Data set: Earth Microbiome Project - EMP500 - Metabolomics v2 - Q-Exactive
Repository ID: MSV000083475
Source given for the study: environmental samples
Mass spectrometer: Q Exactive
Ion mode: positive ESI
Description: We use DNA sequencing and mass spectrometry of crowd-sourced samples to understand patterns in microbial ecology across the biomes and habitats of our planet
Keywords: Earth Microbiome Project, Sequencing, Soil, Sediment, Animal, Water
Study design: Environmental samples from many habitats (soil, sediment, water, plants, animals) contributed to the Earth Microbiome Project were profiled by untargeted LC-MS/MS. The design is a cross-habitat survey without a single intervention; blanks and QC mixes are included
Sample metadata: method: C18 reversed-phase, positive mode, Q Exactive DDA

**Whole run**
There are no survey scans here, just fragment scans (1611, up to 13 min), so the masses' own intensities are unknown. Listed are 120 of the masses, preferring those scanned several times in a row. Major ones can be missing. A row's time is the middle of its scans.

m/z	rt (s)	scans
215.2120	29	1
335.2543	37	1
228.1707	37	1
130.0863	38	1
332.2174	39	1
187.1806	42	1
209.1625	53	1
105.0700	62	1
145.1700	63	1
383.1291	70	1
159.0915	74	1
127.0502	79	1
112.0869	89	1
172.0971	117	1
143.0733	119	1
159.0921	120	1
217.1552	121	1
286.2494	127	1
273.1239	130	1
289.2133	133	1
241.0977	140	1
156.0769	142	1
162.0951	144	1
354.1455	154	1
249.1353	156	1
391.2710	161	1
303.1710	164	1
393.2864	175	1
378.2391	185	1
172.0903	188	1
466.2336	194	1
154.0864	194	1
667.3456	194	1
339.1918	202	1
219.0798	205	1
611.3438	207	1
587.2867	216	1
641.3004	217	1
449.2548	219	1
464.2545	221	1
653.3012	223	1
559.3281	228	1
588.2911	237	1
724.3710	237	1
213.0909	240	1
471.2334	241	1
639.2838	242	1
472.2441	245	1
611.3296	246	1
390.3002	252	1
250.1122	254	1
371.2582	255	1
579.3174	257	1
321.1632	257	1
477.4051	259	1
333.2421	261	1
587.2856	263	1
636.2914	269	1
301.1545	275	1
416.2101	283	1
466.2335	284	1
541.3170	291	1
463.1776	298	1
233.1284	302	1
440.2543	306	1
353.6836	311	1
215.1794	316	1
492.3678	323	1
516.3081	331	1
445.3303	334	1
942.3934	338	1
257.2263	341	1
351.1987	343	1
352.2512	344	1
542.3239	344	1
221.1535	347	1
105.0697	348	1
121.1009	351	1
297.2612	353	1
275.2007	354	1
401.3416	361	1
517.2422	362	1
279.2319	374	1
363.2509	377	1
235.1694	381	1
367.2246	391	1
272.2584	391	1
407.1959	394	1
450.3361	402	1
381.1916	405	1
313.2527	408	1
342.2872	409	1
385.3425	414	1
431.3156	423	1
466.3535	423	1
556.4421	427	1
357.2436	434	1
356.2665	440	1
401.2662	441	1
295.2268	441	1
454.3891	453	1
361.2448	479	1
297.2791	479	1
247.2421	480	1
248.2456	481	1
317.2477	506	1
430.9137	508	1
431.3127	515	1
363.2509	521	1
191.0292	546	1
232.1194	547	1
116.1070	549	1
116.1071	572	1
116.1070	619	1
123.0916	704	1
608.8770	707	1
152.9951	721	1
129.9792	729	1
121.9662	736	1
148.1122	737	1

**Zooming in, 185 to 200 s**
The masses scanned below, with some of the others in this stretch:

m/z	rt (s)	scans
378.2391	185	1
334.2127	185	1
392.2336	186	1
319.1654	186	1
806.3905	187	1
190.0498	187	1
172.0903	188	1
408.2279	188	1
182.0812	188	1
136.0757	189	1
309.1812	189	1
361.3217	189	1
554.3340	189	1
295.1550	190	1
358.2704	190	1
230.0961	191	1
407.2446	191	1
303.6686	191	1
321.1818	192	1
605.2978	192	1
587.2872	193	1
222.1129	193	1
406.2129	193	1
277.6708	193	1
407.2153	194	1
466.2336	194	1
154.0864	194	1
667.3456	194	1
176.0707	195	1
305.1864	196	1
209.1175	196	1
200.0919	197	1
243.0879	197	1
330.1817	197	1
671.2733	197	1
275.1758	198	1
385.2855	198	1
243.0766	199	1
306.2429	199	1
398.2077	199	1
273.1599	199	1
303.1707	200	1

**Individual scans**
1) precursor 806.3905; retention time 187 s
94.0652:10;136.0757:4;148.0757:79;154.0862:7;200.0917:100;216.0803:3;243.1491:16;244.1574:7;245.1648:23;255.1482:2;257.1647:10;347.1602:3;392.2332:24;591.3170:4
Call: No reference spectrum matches. Formula: undetermined. By mass alone: 154.0862 C8H12NO2+, 94.0652 C6H8N+.

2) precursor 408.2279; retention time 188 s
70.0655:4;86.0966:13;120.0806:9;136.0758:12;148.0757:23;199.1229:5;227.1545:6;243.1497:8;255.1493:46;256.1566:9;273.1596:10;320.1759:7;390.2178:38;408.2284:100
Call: C24H30N3O3+; most likely C24H29N3O3 as [M+H]+. No structure assigned.
Peak formulas, by exact mass:
- 408.2284 precursor
- 390.2178 C24H28N3O2+ (H2O lost)
- 320.1759 C20H22N3O+ (C4H8O2 lost)
- 273.1596 C16H21N2O2+
- 256.1566 C16H20N2O+•
- 255.1493 C16H19N2O+
- 243.1497 C15H19N2O+
- 227.1545 C15H19N2+
- 199.1229 C13H15N2+
- 148.0757 C9H10NO+
- 136.0758 C8H10NO+
- 120.0806 C8H10N+
- 86.0966 C5H12N+
- 70.0655 C4H8N+

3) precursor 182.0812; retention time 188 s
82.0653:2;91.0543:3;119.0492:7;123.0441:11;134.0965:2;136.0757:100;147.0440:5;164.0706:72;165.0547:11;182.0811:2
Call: C9H11NO3, [M+H]+: Tyrosine or an isomer (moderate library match). NC(Cc1ccc(O)cc1)C(=O)O. Class: Organic acids and derivatives / Carboxylic acids and derivatives.
Peak formulas, by exact mass:
- 182.0811 precursor
- 165.0547 C9H9O3+ (NH3 lost)
- 147.0440 C9H7O2+ (H2O + NH3 lost)
- 136.0757 C8H10NO+ (CH2O2 lost)
- 123.0441 C7H7O2+ (C2H5NO lost)
- 119.0492 C8H7O+ (CH5NO2 lost)
- 91.0543 C7H7+ (C2H5NO3 lost)

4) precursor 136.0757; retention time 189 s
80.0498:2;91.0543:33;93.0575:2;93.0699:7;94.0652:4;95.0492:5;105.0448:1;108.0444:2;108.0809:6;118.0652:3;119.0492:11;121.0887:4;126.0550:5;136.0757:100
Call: Composition C8H10NO+; not identified further. Possibly formed in the source.
Peak formulas, by exact mass:
- 136.0757 precursor
- 119.0492 C8H7O+ (NH3 lost)
- 118.0652 C8H8N+ (H2O lost)
- 108.0809 C7H10N+ (CO lost)
- 108.0444 C6H6NO+ (C2H4 lost)
- 95.0492 C6H7O+ (C2H3N lost)
- 94.0652 C6H8N+ (C2H2O lost)
- 93.0699 C7H9+ (HNCO lost)
- 91.0543 C7H7+ (CH3NO lost)
- 80.0498 C5H6N+ (C3H4O lost)

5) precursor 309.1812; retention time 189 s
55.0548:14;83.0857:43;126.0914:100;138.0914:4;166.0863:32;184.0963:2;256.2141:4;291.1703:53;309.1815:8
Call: Tentative composition C16H25N2O4+. Another ion of the same compound would help confirm this.
Peak formulas, by exact mass:
- 309.1815 precursor
- 291.1703 C16H23N2O3+ (H2O lost)
- 166.0863 C9H12NO2+
- 126.0914 C7H12NO+
- 83.0857 C6H11+
- 55.0548 C4H7+

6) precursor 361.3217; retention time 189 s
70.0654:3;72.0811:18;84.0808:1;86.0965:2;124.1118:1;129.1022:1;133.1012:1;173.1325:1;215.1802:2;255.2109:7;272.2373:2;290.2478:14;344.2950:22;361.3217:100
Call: Composition C23H41N2O+; not identified further.
Peak formulas, by exact mass:
- 361.3217 precursor
- 344.2950 C23H38NO+ (NH3 lost)
- 290.2478 C19H32NO+ (C4H9N lost)
- 272.2373 C19H30N+ (C4H11NO lost)
- 215.1802 C16H23+
- 173.1325 C13H17+
- 133.1012 C10H13+
- 129.1022 C6H13N2O+
- 124.1118 C8H14N+
- 86.0965 C5H12N+
- 84.0808 C5H10N+
- 72.0811 C4H10N+
- 70.0654 C4H8N+

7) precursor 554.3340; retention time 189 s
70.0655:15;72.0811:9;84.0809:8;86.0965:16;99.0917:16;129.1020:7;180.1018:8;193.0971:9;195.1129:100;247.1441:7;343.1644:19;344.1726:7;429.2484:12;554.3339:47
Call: Tentative composition C30H44N5O5+. Class: Carboxylic acids and derivatives.
Peak formulas, by exact mass:
- 554.3339 precursor
- 429.2484 C23H33N4O4+
- 344.1726 C17H22N5O3+
- 343.1644 C19H23N2O4+
- 247.1441 C14H19N2O2+
- 195.1129 C10H15N2O2+
- 193.0971 C10H13N2O2+
- 180.1018 C10H14NO2+
- 129.1020 C6H13N2O+
- 99.0917 C5H11N2+
- 86.0965 C5H12N+
- 84.0809 C5H10N+
- 72.0811 C4H10N+
- 70.0655 C4H8N+

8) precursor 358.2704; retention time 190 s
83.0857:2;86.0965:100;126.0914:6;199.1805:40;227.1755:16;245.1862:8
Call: C18H36N3O4+; most likely C18H35N3O4 as [M+H]+. No structure assigned.
Candidates for C18H35N3O4 [M+H]+, with the chance of each:
- 15% Leu-leu-leu, CC(C)CC(N)C(=O)NC(CC(C)C)C(=O)NC(CC(C)C)C(=O)O
- 4% Ile-Ile-Ile, CCC(C)C(N)C(=O)NC(C(=O)NC(C(=O)O)C(C)CC)C(C)CC
- 81% other
Peak formulas, by exact mass:
- 245.1862 C12H25N2O3+
- 227.1755 C12H23N2O2+
- 199.1805 C11H23N2O+
- 126.0914 C7H12NO+
- 86.0965 C5H12N+

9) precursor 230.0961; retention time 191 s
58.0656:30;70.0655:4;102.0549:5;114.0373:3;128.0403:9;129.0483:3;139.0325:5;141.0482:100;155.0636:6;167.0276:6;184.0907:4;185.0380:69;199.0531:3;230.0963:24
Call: Composition C9H16N3O2S+; not identified further.
Peak formulas, by exact mass:
- 230.0963 precursor
- 185.0380 C7H9N2O2S+ (C2H7N lost)
- 184.0907 C8H14N3S+ (CH2O2 lost)
- 167.0276 C7H7N2OS+
- 155.0636 C7H11N2S+ (C2H5NO2 lost)
- 141.0482 C6H9N2S+ (C3H7NO2 lost)
- 139.0325 C6H7N2S+ (C3H9NO2 lost)
- 102.0549 C4H8NO2+
- 70.0655 C4H8N+
- 58.0656 C3H8N+

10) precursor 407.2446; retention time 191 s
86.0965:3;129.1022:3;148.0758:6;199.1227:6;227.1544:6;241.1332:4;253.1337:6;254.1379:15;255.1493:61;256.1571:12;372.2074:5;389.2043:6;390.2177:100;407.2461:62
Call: Best formula C24H30N4O2 as [M+H]+; not identified further.
Peak formulas, by exact mass:
- 407.2461 precursor
- 390.2177 C24H28N3O2+ (NH3 lost)
- 372.2074 C24H26N3O+ (H2O + NH3 lost)
- 256.1571 C16H20N2O+•
- 255.1493 C16H19N2O+
- 253.1337 C16H17N2O+
- 241.1332 C15H17N2O+
- 227.1544 C15H19N2+
- 199.1227 C13H15N2+
- 148.0758 C9H10NO+

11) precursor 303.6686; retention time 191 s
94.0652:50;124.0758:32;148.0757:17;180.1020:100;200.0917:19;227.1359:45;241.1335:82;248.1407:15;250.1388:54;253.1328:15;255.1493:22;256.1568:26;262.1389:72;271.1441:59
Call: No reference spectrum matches. Formula: undetermined. By mass alone: 94.0652 C6H8N+.

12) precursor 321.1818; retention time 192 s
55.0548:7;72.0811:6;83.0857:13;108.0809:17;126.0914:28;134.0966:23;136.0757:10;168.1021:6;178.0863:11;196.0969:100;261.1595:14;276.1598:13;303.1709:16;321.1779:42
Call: Tentative composition C17H25N2O4+.
Peak formulas, by exact mass:
- 321.1779 precursor
- 303.1709 C17H23N2O3+ (H2O lost)
- 276.1598 C16H22NO3+ (CH3NO lost)
- 261.1595 C15H21N2O2+ (C2H4O2 lost)
- 196.0969 C10H14NO3+
- 178.0863 C10H12NO2+
- 168.1021 C9H14NO2+
- 136.0757 C8H10NO+
- 134.0966 C9H12N+
- 126.0914 C7H12NO+
- 108.0809 C7H10N+
- 83.0857 C6H11+
- 72.0811 C4H10N+
- 55.0548 C4H7+

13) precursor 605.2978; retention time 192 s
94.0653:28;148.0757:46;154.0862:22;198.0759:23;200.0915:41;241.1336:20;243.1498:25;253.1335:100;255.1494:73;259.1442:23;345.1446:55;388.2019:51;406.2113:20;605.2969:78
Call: C33H41N4O7+; most likely C33H40N4O7 as [M+H]+. No structure assigned. Class: Tetrapyrroles and derivatives.
Peak formulas, by exact mass:
- 605.2969 precursor
- 388.2019 C24H26N3O2+
- 345.1446 C18H21N2O5+
- 259.1442 C15H19N2O2+
- 255.1494 C16H19N2O+
- 253.1335 C16H17N2O+
- 243.1498 C15H19N2O+
- 241.1336 C15H17N2O+
- 200.0915 C9H14NO4+
- 198.0759 C9H12NO4+
- 154.0862 C8H12NO2+
- 148.0757 C9H10NO+
- 94.0653 C6H8N+

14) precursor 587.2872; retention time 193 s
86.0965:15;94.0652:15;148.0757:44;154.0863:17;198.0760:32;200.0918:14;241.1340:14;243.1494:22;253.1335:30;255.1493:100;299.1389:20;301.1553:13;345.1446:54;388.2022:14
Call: Elutes with scan 13, and together they fit one molecule, C33H40N4O7, as [M+H]+ there and [M+H-H2O]+ here. So this ion is probably C33H39N4O6+.
Peak formulas, by exact mass:
- 388.2022 C24H26N3O2+
- 345.1446 C18H21N2O5+
- 301.1553 C17H21N2O3+
- 299.1389 C17H19N2O3+
- 255.1493 C16H19N2O+
- 253.1335 C16H17N2O+
- 243.1494 C15H19N2O+
- 241.1340 C15H17N2O+
- 200.0918 C9H14NO4+
- 198.0760 C9H12NO4+
- 154.0863 C8H12NO2+
- 148.0757 C9H10NO+
- 94.0652 C6H8N+
- 86.0965 C5H12N+

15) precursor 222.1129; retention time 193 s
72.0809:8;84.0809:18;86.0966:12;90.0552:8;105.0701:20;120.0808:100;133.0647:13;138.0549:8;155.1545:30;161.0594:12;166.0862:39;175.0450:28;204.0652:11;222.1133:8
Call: [M+H]+ of C12H15NO3; best candidate, uncertain: 3-phenyl-2-(propanoylamino)propanoic acid, CCC(=O)NC(Cc1ccccc1)C(=O)O. Class: Carboxylic acids and derivatives.
Candidates for C12H15NO3 [M+H]+, with the chance of each:
- 60% 3-phenyl-2-(propanoylamino)propanoic acid, CCC(=O)NC(Cc1ccccc1)C(=O)O
- 40% other
Peak formulas, by exact mass:
- 222.1133 precursor
- 166.0862 C9H12NO2+ (C3H4O lost)
- 161.0594 C10H9O2+ (C2H7NO lost)
- 138.0549 C7H8NO2+ (C5H8O lost)
- 133.0647 C9H9O+ (C3H7NO2 lost)
- 120.0808 C8H10N+
- 105.0701 C8H9+
- 90.0552 C3H8NO2+
- 86.0966 C5H12N+
- 84.0809 C5H10N+
- 72.0809 C4H10N+

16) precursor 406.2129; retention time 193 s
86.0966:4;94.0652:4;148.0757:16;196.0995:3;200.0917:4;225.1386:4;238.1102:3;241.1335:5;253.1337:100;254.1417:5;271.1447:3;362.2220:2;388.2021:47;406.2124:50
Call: Tentative composition C24H28N3O3+.
Peak formulas, by exact mass:
- 406.2124 precursor
- 388.2021 C24H26N3O2+ (H2O lost)
- 253.1337 C16H17N2O+
- 241.1335 C15H17N2O+
- 225.1386 C15H17N2+
- 148.0757 C9H10NO+
- 86.0966 C5H12N+

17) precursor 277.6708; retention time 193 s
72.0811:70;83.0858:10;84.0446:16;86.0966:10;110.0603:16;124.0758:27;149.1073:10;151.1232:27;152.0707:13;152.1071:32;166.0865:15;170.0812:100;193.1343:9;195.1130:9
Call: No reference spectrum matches. Formula: undetermined. By mass alone: 72.0811 C4H10N+.

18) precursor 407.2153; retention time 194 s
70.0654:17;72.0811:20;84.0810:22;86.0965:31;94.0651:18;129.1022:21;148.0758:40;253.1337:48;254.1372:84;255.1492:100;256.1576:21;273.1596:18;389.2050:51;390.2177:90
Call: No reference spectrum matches. Formula: undetermined. Precursor loses H2O to 389.2050. By mass alone: 129.1022 C6H13N2O+, 94.0651 C6H8N+, 86.0965 C5H12N+, 84.0810 C5H10N+, 72.0811 C4H10N+, 70.0654 C4H8N+.

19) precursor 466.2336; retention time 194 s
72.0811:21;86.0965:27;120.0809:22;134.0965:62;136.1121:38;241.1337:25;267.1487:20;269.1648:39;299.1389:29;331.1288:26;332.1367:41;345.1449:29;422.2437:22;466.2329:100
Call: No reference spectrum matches. Ranked ion formulas (unconfirmed): C26H32N3O5+ 0.83. The first would be C26H31N3O5 as [M+H]+. Assuming C26H32N3O5+: peaks explained: 422.2437 C25H32N3O3+, 345.1449 C18H21N2O5+, 331.1288 C17H19N2O5+, 299.1389 C17H19N2O3+, 269.1648 C17H21N2O+, 267.1487 C17H19N2O+, 241.1337 C15H17N2O+, 136.1121 C9H14N+, 134.0965 C9H12N+, 120.0809 C8H10N+, 86.0965 C5H12N+, 72.0811 C4H10N+. Precursor loses CO2 to 422.2437.

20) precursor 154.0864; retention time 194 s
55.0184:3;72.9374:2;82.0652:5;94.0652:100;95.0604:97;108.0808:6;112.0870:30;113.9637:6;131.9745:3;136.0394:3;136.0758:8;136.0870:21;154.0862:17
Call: C8H12NO2+; most likely C8H11NO2 as [M+H]+. No structure assigned.

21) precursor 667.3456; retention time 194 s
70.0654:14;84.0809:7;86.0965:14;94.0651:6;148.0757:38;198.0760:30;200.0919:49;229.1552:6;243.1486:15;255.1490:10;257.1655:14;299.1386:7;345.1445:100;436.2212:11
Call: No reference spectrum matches. Formula: undetermined. By mass alone: 94.0651 C6H8N+, 86.0965 C5H12N+, 84.0809 C5H10N+, 70.0654 C4H8N+.

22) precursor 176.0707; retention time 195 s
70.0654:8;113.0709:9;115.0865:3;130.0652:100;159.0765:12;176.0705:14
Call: C10H10NO2+; most likely C10H9NO2 as [M+H]+. No structure assigned.
Candidates for C10H9NO2 [M+H]+, with the chance of each:
- 30% Indole-3-acetic acid, O=C(O)Cc1c[nH]c2ccccc12
- 70% other
Peak formulas, by exact mass:
- 176.0705 precursor
- 130.0652 C9H8N+ (CH2O2 lost)

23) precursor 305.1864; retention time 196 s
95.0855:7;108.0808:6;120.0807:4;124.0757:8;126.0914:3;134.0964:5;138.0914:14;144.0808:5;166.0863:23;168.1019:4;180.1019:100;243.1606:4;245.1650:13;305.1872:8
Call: Composition C17H25N2O3+; not identified further.
Peak formulas, by exact mass:
- 305.1872 precursor
- 245.1650 C15H21N2O+ (C2H4O2 lost)
- 180.1019 C10H14NO2+
- 168.1019 C9H14NO2+
- 166.0863 C9H12NO2+
- 144.0808 C10H10N+
- 138.0914 C8H12NO+
- 134.0964 C9H12N+
- 124.0757 C7H10NO+
- 108.0808 C7H10N+
- 95.0855 C7H11+

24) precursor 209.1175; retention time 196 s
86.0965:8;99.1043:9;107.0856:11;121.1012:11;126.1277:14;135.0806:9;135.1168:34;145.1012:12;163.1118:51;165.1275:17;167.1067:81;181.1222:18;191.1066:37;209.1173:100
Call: C12H17O3+ fits the precursor's mass; [M+H]+ of C12H16O3. Structure not assigned.
Peak formulas, by exact mass:
- 209.1173 precursor
- 191.1066 C12H15O2+ (H2O lost)
- 181.1222 C11H17O2+ (CO lost)
- 167.1067 C10H15O2+ (C2H2O lost)
- 165.1275 C11H17O+ (CO2 lost)
- 163.1118 C11H15O+ (CH2O2 lost)
- 145.1012 C11H13+ (CH2O2 + H2O lost)
- 135.1168 C10H15+ (C2H2O3 lost)
- 135.0806 C9H11O+ (C3H6O2 lost)
- 121.1012 C9H13+ (C3H4O3 lost)
- 107.0856 C8H11+

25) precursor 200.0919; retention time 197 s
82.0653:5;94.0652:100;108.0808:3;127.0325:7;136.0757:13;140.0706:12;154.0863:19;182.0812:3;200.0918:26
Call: Composition C9H14NO4+; not identified further. Possibly formed in the source.
Peak formulas, by exact mass:
- 200.0918 precursor
- 154.0863 C8H12NO2+ (CH2O2 lost)
- 140.0706 C7H10NO2+ (C2H4O2 lost)
- 136.0757 C8H10NO+ (CH2O2 + H2O lost)
- 94.0652 C6H8N+
- 82.0653 C5H8N+

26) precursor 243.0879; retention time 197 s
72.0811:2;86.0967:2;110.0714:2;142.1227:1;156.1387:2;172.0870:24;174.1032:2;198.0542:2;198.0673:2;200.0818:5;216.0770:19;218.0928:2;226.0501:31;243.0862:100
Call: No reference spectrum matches. Formula: undetermined. Precursor loses HCN to 216.0770, HNCO to 200.0818. By mass alone: 172.0870 C10H10N3+, 110.0714 C5H8N3+, 86.0967 C5H12N+, 72.0811 C4H10N+.

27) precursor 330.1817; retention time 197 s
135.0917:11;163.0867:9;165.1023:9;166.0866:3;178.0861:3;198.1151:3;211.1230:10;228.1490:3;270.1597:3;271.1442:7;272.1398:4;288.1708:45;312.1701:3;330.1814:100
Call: Tentative composition C18H24N3O3+.
Peak formulas, by exact mass:
- 330.1814 precursor
- 312.1701 C18H22N3O2+ (H2O lost)
- 288.1708 C16H22N3O2+ (C2H2O lost)
- 272.1398 C15H18N3O2+ (C3H6O lost)
- 271.1442 C16H19N2O2+ (C2H5NO lost)
- 270.1597 C16H20N3O+ (C2H4O2 lost)
- 228.1490 C14H18N3+
- 211.1230 C14H15N2+
- 178.0861 C10H12NO2+
- 166.0866 C9H12NO2+
- 165.1023 C9H13N2O+
- 163.0867 C9H11N2O+
- 135.0917 C8H11N2+

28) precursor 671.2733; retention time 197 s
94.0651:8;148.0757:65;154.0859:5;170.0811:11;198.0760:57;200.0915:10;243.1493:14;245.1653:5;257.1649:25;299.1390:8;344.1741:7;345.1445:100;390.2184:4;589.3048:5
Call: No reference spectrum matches. Formula: undetermined. By mass alone: 170.0811 C8H12NO3+, 154.0859 C8H12NO2+, 94.0651 C6H8N+.

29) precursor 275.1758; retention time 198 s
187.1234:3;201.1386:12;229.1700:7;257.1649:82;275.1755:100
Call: C16H23N2O2+; most likely C16H22N2O2 as [M+H]+. No structure assigned.
Candidates for C16H22N2O2 [M+H]+, with the chance of each:
- 30% CC(C)(Cc1nc2ccc(C(C)(C)C)cc2[nH]1)C(=O)O
- 3% CC(C)c1ccc2c(c1)nc(CC(C)(C)C(=O)O)n2C
- 67% other
Peak formulas, by exact mass:
- 275.1755 precursor
- 257.1649 C16H21N2O+ (H2O lost)
- 229.1700 C15H21N2+ (CH2O2 lost)
- 201.1386 C13H17N2+ (C3H6O2 lost)

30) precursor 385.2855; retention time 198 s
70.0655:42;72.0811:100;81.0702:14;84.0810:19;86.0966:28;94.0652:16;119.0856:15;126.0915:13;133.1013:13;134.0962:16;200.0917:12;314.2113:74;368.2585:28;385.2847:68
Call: Formula only (level 4): ion C24H37N2O2+; adduct uncertain.
Peak formulas, by exact mass:
- 385.2847 precursor
- 368.2585 C24H34NO2+ (NH3 lost)
- 314.2113 C20H28NO2+ (C4H9N lost)
- 134.0962 C9H12N+
- 133.1013 C10H13+
- 126.0915 C7H12NO+
- 119.0856 C9H11+
- 94.0652 C6H8N+
- 86.0966 C5H12N+
- 84.0810 C5H10N+
- 81.0702 C6H9+
- 72.0811 C4H10N+
- 70.0655 C4H8N+

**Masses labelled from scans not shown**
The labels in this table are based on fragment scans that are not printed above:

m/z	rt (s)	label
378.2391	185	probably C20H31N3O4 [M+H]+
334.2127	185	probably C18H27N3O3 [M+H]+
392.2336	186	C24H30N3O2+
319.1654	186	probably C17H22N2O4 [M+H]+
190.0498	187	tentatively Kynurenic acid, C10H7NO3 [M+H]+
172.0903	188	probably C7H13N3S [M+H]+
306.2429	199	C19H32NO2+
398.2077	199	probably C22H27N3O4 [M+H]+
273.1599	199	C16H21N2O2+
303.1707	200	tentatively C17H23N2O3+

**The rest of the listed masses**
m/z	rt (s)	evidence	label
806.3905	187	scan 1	unassigned
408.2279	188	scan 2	probably C24H29N3O3 [M+H]+
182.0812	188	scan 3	tentatively Tyrosine or an isomer, C9H11NO3 [M+H]+
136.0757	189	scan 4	C8H10NO+
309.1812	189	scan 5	tentatively C16H25N2O4+
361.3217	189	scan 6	C23H41N2O+
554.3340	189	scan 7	tentatively C30H44N5O5+
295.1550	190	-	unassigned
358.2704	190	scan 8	probably C18H35N3O4 [M+H]+
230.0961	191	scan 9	C9H16N3O2S+
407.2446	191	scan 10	probably C24H30N4O2 [M+H]+
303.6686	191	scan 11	unassigned
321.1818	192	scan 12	tentatively C17H25N2O4+
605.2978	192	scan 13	probably C33H40N4O7 [M+H]+
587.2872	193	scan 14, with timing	probably [M+H-H2O]+ of the molecule that gives 605.2978 (C33H40N4O7)
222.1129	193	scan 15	tentatively 3-phenyl-2-(propanoylamino)propanoic acid, C12H15NO3 [M+H]+
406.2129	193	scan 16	tentatively C24H28N3O3+
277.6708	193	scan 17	unassigned
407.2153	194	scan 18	unassigned
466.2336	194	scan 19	unassigned
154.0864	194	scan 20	probably C8H11NO2 [M+H]+
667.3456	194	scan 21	unassigned
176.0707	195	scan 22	probably C10H9NO2 [M+H]+
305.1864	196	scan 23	C17H25N2O3+
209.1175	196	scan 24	probably C12H16O3 [M+H]+
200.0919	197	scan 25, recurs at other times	C9H14NO4+ (perhaps background, or a peak's tail)
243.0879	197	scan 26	unassigned
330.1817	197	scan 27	tentatively C18H24N3O3+
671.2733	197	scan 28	unassigned
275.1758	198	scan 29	probably C16H22N2O2 [M+H]+
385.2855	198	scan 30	C24H37N2O2+
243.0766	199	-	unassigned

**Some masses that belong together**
- At 192 s, 2 masses probably come from one molecule, C33H40N4O7: 605.2978 [M+H]+ and 587.2872 [M+H-H2O]+.